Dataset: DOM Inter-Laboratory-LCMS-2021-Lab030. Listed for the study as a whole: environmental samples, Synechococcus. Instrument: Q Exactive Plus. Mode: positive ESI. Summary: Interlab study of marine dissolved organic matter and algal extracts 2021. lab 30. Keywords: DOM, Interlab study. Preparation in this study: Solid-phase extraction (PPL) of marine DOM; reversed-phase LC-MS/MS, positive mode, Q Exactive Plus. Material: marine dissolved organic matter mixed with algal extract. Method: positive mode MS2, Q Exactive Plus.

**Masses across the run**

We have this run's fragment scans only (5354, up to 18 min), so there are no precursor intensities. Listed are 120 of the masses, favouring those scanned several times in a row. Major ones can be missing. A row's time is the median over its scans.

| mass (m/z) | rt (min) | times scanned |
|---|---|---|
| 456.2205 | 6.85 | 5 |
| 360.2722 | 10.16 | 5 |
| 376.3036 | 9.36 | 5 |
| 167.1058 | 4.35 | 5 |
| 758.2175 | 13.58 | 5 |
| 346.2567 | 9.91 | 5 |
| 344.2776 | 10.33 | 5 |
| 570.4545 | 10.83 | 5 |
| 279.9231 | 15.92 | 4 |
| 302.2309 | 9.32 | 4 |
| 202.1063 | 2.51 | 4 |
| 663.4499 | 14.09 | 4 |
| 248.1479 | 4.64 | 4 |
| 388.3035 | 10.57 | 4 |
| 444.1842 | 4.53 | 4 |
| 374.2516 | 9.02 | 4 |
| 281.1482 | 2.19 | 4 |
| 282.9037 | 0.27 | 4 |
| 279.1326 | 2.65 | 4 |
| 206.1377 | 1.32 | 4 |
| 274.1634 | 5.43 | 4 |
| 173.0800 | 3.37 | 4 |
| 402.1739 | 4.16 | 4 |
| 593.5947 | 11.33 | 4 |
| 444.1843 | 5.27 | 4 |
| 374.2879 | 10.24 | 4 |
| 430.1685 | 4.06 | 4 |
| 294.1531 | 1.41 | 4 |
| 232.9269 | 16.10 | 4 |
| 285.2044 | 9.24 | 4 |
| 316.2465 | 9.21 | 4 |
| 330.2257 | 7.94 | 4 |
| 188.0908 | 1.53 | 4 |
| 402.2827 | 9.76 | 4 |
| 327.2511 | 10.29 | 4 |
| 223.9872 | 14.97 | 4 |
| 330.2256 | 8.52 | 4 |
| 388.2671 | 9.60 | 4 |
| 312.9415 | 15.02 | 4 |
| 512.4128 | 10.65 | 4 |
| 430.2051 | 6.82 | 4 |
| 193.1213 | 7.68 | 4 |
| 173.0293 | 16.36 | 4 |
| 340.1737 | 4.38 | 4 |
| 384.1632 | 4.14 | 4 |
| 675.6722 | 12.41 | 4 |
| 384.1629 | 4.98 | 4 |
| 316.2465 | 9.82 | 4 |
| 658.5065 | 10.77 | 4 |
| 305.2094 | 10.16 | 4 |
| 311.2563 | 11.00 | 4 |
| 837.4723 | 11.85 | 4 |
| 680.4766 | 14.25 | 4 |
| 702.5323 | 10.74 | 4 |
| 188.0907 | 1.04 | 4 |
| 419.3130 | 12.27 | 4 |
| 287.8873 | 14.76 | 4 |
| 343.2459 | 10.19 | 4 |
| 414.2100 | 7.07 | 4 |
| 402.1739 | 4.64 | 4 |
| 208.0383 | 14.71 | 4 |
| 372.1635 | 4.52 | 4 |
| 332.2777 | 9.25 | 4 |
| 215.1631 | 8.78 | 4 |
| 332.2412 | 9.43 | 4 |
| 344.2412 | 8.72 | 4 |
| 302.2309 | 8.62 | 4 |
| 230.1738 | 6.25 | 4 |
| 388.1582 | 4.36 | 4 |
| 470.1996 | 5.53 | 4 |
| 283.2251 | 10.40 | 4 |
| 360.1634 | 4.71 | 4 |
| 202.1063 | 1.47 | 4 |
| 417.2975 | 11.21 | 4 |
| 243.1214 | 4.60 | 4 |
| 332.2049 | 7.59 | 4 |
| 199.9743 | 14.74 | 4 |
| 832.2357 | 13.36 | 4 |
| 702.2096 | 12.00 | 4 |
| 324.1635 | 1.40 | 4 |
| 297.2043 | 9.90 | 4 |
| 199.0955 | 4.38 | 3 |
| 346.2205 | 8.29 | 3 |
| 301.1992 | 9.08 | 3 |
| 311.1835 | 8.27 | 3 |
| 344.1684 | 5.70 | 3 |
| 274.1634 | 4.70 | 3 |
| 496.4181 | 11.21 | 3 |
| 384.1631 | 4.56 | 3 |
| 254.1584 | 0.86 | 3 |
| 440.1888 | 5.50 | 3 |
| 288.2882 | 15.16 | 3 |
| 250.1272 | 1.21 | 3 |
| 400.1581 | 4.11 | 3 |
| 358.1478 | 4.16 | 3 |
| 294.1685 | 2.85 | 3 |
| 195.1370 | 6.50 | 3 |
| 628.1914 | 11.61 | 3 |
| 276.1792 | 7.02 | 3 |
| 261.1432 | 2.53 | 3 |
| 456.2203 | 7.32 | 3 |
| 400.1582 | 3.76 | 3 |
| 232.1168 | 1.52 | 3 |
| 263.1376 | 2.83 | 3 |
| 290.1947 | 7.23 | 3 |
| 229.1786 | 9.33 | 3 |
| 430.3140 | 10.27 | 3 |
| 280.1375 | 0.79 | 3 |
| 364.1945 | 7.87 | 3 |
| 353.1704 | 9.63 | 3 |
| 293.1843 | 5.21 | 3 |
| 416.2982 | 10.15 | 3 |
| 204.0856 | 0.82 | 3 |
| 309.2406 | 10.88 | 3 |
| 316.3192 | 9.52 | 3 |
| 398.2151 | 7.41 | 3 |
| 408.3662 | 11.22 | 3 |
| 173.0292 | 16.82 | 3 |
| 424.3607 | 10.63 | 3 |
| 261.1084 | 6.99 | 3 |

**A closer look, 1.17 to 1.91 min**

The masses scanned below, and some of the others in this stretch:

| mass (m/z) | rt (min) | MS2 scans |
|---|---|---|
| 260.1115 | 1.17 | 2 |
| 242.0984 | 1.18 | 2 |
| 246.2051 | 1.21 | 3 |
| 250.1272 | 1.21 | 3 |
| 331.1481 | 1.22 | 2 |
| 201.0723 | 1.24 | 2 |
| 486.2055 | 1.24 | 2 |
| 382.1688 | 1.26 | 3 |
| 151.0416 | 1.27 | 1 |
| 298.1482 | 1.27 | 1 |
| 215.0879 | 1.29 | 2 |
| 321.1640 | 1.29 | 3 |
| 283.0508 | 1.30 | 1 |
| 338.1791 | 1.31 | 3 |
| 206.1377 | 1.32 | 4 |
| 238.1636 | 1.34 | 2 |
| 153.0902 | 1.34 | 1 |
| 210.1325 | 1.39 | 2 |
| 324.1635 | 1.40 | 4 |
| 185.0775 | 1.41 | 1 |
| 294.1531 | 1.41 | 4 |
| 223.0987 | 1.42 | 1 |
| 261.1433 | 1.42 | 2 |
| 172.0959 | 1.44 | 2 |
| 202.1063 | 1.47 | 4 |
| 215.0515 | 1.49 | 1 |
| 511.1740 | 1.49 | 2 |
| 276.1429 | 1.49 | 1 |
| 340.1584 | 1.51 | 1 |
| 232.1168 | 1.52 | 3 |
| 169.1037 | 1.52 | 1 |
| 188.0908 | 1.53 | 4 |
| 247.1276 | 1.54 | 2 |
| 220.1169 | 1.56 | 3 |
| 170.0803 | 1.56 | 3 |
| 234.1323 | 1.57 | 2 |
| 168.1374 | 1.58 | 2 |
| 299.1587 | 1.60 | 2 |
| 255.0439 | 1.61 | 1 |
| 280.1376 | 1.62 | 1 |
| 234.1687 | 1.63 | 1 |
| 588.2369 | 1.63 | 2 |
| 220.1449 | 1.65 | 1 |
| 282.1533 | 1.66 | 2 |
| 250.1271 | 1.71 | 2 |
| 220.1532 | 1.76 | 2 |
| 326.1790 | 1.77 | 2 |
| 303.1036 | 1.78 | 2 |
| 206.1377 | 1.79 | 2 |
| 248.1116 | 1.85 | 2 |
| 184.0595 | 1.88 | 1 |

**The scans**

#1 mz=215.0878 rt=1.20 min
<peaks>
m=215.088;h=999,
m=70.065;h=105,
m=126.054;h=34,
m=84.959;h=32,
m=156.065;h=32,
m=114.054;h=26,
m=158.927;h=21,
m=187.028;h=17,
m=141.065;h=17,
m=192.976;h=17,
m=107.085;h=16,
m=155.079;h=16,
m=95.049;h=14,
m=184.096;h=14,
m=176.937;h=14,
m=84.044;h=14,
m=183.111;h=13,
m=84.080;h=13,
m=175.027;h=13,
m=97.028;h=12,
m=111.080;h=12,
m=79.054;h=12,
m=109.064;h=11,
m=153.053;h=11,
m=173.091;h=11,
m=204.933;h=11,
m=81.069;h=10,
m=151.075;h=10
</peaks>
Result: Low-mass fragments fit 173.091 C7H13N2O3+, 156.065 C7H10NO3+, 141.065 C6H9N2O2+, 84.044 C4H6NO+, 79.054 C6H7+. No formula scored well. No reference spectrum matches.

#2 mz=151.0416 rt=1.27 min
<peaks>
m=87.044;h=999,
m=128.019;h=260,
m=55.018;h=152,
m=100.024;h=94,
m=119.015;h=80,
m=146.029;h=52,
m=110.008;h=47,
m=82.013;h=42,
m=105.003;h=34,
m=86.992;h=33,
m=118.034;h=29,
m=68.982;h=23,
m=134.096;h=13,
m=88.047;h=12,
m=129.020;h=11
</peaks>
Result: Likely formula C5H10O3S ([M+H]+, ion C5H11O3S+).
Fragment ions:
- 55.018 C3H3O+
- 87.044 C4H7O2+
- 119.015 C4H7O2S+

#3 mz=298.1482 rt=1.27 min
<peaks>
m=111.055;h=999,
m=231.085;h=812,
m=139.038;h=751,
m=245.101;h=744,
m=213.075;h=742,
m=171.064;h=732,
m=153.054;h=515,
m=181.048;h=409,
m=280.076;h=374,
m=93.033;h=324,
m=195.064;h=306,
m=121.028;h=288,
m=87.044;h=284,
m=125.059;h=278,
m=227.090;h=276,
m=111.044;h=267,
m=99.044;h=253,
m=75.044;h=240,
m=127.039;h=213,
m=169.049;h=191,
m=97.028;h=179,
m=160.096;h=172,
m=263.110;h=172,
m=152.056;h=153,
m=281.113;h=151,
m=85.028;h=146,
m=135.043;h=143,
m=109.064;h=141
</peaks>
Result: Low-mass fragments fit 160.096 C7H14NO3+, 153.054 C8H9O3+, 139.038 C7H7O3+, 125.059 C7H9O2+, 111.055 C5H7N2O+, 111.044 C6H7O2+, 109.064 C7H9O+, 99.044 C5H7O2+, 97.028 C5H5O2+, 93.033 C6H5O+, 87.044 C4H7O2+, 85.028 C4H5O2+, 75.044 C3H7O2+. No formula scored well. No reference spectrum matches.

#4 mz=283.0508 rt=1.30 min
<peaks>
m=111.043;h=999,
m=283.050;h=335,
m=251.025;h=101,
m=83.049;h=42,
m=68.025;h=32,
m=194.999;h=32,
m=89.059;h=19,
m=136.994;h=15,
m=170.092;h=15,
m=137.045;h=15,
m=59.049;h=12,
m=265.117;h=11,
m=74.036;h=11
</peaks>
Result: Precursor loses CH4O to 251.025. Formula candidates: C17H12ClO2+, score 0.25. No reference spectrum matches.

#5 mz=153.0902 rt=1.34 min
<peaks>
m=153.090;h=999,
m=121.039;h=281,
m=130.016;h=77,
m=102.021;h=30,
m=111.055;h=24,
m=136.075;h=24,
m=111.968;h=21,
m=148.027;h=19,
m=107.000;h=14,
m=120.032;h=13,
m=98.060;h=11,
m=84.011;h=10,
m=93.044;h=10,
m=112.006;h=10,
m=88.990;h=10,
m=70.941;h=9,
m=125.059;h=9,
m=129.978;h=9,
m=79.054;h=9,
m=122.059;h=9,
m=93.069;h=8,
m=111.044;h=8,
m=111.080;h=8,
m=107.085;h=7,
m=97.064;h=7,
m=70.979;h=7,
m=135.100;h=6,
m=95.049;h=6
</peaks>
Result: Likely formula C9H12O2 ([M+H]+, ion C9H13O2+).

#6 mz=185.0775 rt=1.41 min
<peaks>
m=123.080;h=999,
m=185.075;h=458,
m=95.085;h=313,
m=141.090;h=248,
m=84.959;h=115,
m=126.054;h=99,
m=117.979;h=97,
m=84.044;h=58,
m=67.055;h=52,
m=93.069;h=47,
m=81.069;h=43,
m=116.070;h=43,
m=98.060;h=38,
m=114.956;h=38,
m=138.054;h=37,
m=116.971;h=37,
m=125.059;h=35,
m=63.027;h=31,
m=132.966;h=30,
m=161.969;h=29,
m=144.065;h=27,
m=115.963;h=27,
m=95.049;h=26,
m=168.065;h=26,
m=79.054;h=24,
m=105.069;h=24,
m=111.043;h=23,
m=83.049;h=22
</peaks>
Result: Best ion formula, uncertain: C7H14NaO4+. This spectrum alone may not be enough to confirm it.

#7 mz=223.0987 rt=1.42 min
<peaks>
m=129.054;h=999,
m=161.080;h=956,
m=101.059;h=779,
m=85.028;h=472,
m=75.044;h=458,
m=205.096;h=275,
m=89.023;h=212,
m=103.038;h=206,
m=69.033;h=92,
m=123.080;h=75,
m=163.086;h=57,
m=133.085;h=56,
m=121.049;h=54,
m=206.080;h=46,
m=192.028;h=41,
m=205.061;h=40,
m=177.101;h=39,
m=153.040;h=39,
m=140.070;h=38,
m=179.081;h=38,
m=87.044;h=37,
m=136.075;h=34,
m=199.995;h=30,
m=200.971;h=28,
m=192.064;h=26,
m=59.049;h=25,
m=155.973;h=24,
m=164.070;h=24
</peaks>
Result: Formula candidates: C9H19O4S+, score 0.75. If right, neutral C9H18O4S, [M+H]+. If C9H19O4S+: fragment formulas: 161.080 C7H13O4+, 133.085 C6H13O3+, 129.054 C6H9O3+, 123.080 C8H11O+, 121.049 C4H9O4+, 103.038 C4H7O3+, 101.059 C5H9O2+, 89.023 C3H5O3+, 85.028 C4H5O2+, 75.044 C3H7O2+, 69.033 C4H5O+. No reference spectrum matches.

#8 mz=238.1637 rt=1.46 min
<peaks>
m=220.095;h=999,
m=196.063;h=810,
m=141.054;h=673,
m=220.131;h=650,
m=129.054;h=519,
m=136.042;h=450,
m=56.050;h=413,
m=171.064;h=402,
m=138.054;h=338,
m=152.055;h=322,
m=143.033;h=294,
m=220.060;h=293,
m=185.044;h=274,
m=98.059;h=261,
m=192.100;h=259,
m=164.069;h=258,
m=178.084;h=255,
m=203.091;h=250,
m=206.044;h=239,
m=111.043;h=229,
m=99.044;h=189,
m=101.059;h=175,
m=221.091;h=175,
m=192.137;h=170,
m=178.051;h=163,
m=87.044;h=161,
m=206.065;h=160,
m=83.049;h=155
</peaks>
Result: Best ion formula, uncertain: C10H24NO5+. This ion alone may not settle the call.

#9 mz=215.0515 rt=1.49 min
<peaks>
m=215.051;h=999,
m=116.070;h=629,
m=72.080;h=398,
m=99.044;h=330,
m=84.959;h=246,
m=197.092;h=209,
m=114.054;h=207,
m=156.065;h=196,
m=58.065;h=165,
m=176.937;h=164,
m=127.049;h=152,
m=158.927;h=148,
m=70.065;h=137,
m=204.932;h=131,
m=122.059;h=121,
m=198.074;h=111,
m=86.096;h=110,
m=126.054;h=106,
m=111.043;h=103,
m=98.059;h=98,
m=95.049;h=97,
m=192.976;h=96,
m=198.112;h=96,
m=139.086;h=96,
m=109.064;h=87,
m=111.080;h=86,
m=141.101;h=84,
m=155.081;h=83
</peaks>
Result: Low-mass fragments fit 122.059 C7H8NO+, 99.044 C5H7O2+. No formula scored well. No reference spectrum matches.

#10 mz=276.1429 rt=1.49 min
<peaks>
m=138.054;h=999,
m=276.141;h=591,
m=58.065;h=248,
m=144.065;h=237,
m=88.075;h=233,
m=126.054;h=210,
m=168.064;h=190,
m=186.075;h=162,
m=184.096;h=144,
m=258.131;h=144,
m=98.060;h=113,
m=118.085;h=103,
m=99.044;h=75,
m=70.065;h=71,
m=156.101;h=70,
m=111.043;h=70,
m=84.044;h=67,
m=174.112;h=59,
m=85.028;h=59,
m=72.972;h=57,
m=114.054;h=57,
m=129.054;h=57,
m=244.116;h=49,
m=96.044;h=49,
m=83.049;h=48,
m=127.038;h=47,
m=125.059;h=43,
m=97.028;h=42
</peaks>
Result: Low-mass fragments fit 174.112 C8H16NO3+, 156.101 C8H14NO2+, 144.065 C6H10NO3+, 129.054 C6H9O3+, 126.054 C6H8NO2+, 118.085 C5H12NO2+, 114.054 C5H8NO2+, 111.043 C6H7O2+, 99.044 C5H7O2+, 98.060 C5H8NO+, 88.075 C4H10NO+, 85.028 C4H5O2+, 84.044 C4H6NO+, 70.065 C4H8N+, 58.065 C3H8N+. No formula scored well. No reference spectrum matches.

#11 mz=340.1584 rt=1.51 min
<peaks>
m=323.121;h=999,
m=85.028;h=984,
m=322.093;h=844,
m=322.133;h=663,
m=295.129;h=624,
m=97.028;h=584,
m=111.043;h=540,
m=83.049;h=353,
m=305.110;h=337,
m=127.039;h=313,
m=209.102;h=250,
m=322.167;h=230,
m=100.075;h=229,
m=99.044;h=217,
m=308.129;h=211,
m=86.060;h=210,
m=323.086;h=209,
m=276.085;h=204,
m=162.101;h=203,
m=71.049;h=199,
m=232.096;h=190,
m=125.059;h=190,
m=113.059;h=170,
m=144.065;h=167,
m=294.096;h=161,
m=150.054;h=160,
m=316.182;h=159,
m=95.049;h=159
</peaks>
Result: Low-mass fragments fit 162.101 C9H12N3+, 144.065 C6H10NO3+, 127.039 C6H7O3+, 125.059 C7H9O2+, 113.059 C6H9O2+, 111.043 C6H7O2+, 100.075 C5H10NO+, 99.044 C5H7O2+, 97.028 C5H5O2+, 95.049 C6H7O+, 86.060 C4H8NO+, 85.028 C4H5O2+, 83.049 C5H7O+, 71.049 C4H7O+. No formula scored well. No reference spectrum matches.

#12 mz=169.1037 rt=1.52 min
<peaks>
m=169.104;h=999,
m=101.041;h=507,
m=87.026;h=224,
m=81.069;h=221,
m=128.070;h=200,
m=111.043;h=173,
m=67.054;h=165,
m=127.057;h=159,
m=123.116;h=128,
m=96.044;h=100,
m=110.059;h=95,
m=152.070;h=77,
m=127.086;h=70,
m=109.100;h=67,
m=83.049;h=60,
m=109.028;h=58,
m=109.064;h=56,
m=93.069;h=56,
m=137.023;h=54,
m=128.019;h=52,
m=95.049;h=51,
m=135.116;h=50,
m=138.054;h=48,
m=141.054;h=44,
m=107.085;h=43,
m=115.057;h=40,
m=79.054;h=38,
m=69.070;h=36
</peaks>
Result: Best ion formula, uncertain: C10H17S+. This spectrum alone may not be enough to confirm it.
Fragment ions:
- 67.054 C5H7+
- 69.070 C5H9+
- 79.054 C6H7+
- 81.069 C6H9+
- 87.026 C4H7S+
- 93.069 C7H9+
- 101.041 C5H9S+
- 107.085 C8H11+
- 109.100 C8H13+
- 115.057 C6H11S+
- 123.116 C9H15+
- 127.057 C7H11S+
- 135.116 C10H15+
- 169.104 C10H17S+ precursor

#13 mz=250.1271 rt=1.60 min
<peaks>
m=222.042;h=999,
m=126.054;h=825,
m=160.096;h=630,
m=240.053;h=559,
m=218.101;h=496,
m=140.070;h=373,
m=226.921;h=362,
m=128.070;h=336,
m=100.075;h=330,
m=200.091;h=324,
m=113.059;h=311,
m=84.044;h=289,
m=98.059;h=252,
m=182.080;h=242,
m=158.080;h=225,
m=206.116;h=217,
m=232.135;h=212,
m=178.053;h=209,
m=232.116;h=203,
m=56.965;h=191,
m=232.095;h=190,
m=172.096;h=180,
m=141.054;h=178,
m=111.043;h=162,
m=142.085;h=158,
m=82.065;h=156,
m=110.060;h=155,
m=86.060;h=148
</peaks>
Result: Likely formula C10H19NO6 ([M+H]+, ion C10H20NO6+). Likely class: Organooxygen compounds.
Fragment ions:
- 82.065 C5H8N+
- 84.044 C4H6NO+
- 86.060 C4H8NO+
- 98.059 C5H8NO+
- 100.075 C5H10NO+
- 110.060 C6H8NO+
- 111.043 C6H7O2+
- 113.059 C6H9O2+
- 126.054 C6H8NO2+
- 128.070 C6H10NO2+
- 140.070 C7H10NO2+
- 141.054 C7H9O3+
- 142.085 C7H12NO2+
- 158.080 C7H12NO3+
- 160.096 C7H14NO3+
- 172.096 C8H14NO3+
- 182.080 C9H12NO3+
- 200.091 C9H14NO4+
- 218.101 C9H16NO5+
- 232.116 C10H18NO5+

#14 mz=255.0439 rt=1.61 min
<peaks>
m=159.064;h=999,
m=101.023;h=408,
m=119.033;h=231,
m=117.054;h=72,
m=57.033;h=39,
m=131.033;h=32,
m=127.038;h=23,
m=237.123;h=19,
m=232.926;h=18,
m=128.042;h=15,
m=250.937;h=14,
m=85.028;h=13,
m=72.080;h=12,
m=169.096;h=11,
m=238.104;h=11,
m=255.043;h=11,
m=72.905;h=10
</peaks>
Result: Low-mass fragments fit 101.023 C4H5O3+. Formula candidates: C8H16O5PS+, score 0.08. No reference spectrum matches.

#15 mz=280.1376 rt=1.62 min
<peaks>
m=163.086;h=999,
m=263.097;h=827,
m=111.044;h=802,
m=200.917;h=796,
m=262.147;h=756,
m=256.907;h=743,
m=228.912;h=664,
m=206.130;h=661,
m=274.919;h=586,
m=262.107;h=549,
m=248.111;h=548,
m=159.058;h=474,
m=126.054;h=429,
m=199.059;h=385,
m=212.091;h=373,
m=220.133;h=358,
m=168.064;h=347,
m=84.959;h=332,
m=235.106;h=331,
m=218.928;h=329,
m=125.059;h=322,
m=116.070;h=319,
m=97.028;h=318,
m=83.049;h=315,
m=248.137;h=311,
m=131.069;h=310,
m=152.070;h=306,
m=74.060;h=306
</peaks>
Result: Best ion formula, uncertain: C11H22NO7+. This spectrum alone may not be enough to confirm it.

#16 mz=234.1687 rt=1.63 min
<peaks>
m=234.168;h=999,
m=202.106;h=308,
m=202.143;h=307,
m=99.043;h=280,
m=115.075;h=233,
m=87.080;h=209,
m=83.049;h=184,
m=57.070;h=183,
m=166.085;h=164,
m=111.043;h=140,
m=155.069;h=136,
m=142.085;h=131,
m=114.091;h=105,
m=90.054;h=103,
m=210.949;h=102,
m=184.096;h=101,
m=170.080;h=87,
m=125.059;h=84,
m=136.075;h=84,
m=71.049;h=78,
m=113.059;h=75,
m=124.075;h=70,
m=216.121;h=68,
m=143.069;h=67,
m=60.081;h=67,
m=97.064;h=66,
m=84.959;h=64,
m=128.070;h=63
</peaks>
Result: Best ion formula, uncertain: C11H24NO4+.
Fragment ions:
- 57.070 C4H9+
- 60.081 C3H10N+
- 71.049 C4H7O+
- 83.049 C5H7O+
- 87.080 C5H11O+
- 90.054 C3H8NO2+
- 97.064 C6H9O+
- 99.043 C5H7O2+
- 111.043 C6H7O2+
- 113.059 C6H9O2+
- 114.091 C6H12NO+
- 115.075 C6H11O2+
- 124.075 C7H10NO+
- 125.059 C7H9O2+
- 128.070 C6H10NO2+
- 136.075 C8H10NO+
- 202.143 C10H20NO3+
- 234.168 C11H24NO4+ precursor

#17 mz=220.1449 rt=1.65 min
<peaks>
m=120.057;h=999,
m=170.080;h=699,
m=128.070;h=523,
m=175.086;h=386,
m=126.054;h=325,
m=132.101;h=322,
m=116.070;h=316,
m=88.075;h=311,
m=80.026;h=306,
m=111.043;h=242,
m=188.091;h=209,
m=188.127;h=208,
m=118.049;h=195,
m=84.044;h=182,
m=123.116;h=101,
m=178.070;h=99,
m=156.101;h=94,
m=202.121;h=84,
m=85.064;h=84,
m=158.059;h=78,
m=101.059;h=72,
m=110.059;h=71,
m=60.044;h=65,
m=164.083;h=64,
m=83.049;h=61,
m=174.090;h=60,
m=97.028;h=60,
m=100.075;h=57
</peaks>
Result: Low-mass fragments fit 123.116 C9H15+, 110.059 C6H8NO+, 100.075 C5H10NO+, 88.075 C4H10NO+, 85.064 C5H9O+, 84.044 C4H6NO+, 83.049 C5H7O+, 60.044 C2H6NO+. Commonly read as 84.044 (glutamate or glutamine fragment), though other structures fit. No formula scored well. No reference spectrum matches.

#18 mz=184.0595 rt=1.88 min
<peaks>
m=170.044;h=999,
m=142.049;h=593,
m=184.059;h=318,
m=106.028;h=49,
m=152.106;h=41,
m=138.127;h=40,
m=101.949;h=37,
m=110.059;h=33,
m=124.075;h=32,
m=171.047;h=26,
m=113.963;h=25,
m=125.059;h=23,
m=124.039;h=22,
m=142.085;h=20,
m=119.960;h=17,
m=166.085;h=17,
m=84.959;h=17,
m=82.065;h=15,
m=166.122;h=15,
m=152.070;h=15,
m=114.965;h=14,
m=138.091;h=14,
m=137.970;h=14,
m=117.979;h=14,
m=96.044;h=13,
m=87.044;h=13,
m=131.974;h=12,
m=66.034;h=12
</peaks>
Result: Likely formula C8H9NO4 ([M+H]+, ion C8H10NO4+). Likely class: Pyridines and derivatives.
Fragment ions:
- 106.028 C6H4NO+
- 142.049 C6H8NO3+
- 170.044 C7H8NO4+
- 184.059 C8H10NO4+ precursor
Possible structures for C8H9NO4 [M+H]+ (probability):
- methyl 5-(dihydroxymethyl)pyridine-2-carboxylate, COC(=O)c1ccc(C(O)O)cn1 16%
- not listed 84%

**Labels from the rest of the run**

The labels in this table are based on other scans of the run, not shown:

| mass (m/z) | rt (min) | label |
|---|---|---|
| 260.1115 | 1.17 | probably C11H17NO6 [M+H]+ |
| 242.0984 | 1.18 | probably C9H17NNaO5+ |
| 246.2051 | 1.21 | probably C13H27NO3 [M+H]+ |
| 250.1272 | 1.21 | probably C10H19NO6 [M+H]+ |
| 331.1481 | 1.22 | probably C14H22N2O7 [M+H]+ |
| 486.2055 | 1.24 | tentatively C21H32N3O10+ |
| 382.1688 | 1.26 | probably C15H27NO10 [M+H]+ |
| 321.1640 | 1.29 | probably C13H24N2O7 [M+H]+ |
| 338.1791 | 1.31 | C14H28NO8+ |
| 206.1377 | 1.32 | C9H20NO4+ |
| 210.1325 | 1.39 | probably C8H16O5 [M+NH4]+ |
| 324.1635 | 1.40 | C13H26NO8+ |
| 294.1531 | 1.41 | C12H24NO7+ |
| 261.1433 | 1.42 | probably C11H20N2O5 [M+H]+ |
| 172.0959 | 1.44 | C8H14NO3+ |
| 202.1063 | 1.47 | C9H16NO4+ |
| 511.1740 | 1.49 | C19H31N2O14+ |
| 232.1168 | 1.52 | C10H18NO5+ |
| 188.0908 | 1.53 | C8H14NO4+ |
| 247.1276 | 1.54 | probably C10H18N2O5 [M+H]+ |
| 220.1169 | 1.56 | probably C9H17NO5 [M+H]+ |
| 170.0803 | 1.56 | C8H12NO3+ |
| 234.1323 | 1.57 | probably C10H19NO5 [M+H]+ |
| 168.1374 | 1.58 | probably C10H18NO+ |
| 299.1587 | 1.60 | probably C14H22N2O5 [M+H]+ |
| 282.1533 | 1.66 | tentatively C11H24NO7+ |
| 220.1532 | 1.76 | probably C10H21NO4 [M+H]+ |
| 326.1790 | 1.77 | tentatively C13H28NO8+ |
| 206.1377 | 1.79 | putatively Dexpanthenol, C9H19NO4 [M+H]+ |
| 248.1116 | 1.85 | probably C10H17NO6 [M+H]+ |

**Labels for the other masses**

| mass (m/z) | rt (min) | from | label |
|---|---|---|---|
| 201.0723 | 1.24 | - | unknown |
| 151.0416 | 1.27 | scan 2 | probably C5H10O3S [M+H]+ |
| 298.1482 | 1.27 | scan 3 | unknown |
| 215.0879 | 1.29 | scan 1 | unknown |
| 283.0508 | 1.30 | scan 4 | unknown |
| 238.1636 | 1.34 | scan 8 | tentatively C10H24NO5+ |
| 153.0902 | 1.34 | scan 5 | probably C9H12O2 [M+H]+ |
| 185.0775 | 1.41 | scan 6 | tentatively C7H14NaO4+ |
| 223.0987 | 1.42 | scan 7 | unknown |
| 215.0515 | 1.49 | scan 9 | unknown |
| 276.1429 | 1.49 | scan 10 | unknown |
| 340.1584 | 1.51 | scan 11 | unknown |
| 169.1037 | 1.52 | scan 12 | tentatively C10H17S+ |
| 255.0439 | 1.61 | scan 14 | unknown |
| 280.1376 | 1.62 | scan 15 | tentatively C11H22NO7+ |
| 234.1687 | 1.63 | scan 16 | tentatively C11H24NO4+ |
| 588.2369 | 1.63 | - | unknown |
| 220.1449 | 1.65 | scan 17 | unknown |
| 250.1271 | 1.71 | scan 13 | probably C10H19NO6 [M+H]+ |
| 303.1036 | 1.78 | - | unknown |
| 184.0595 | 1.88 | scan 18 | probably C8H9NO4 [M+H]+ |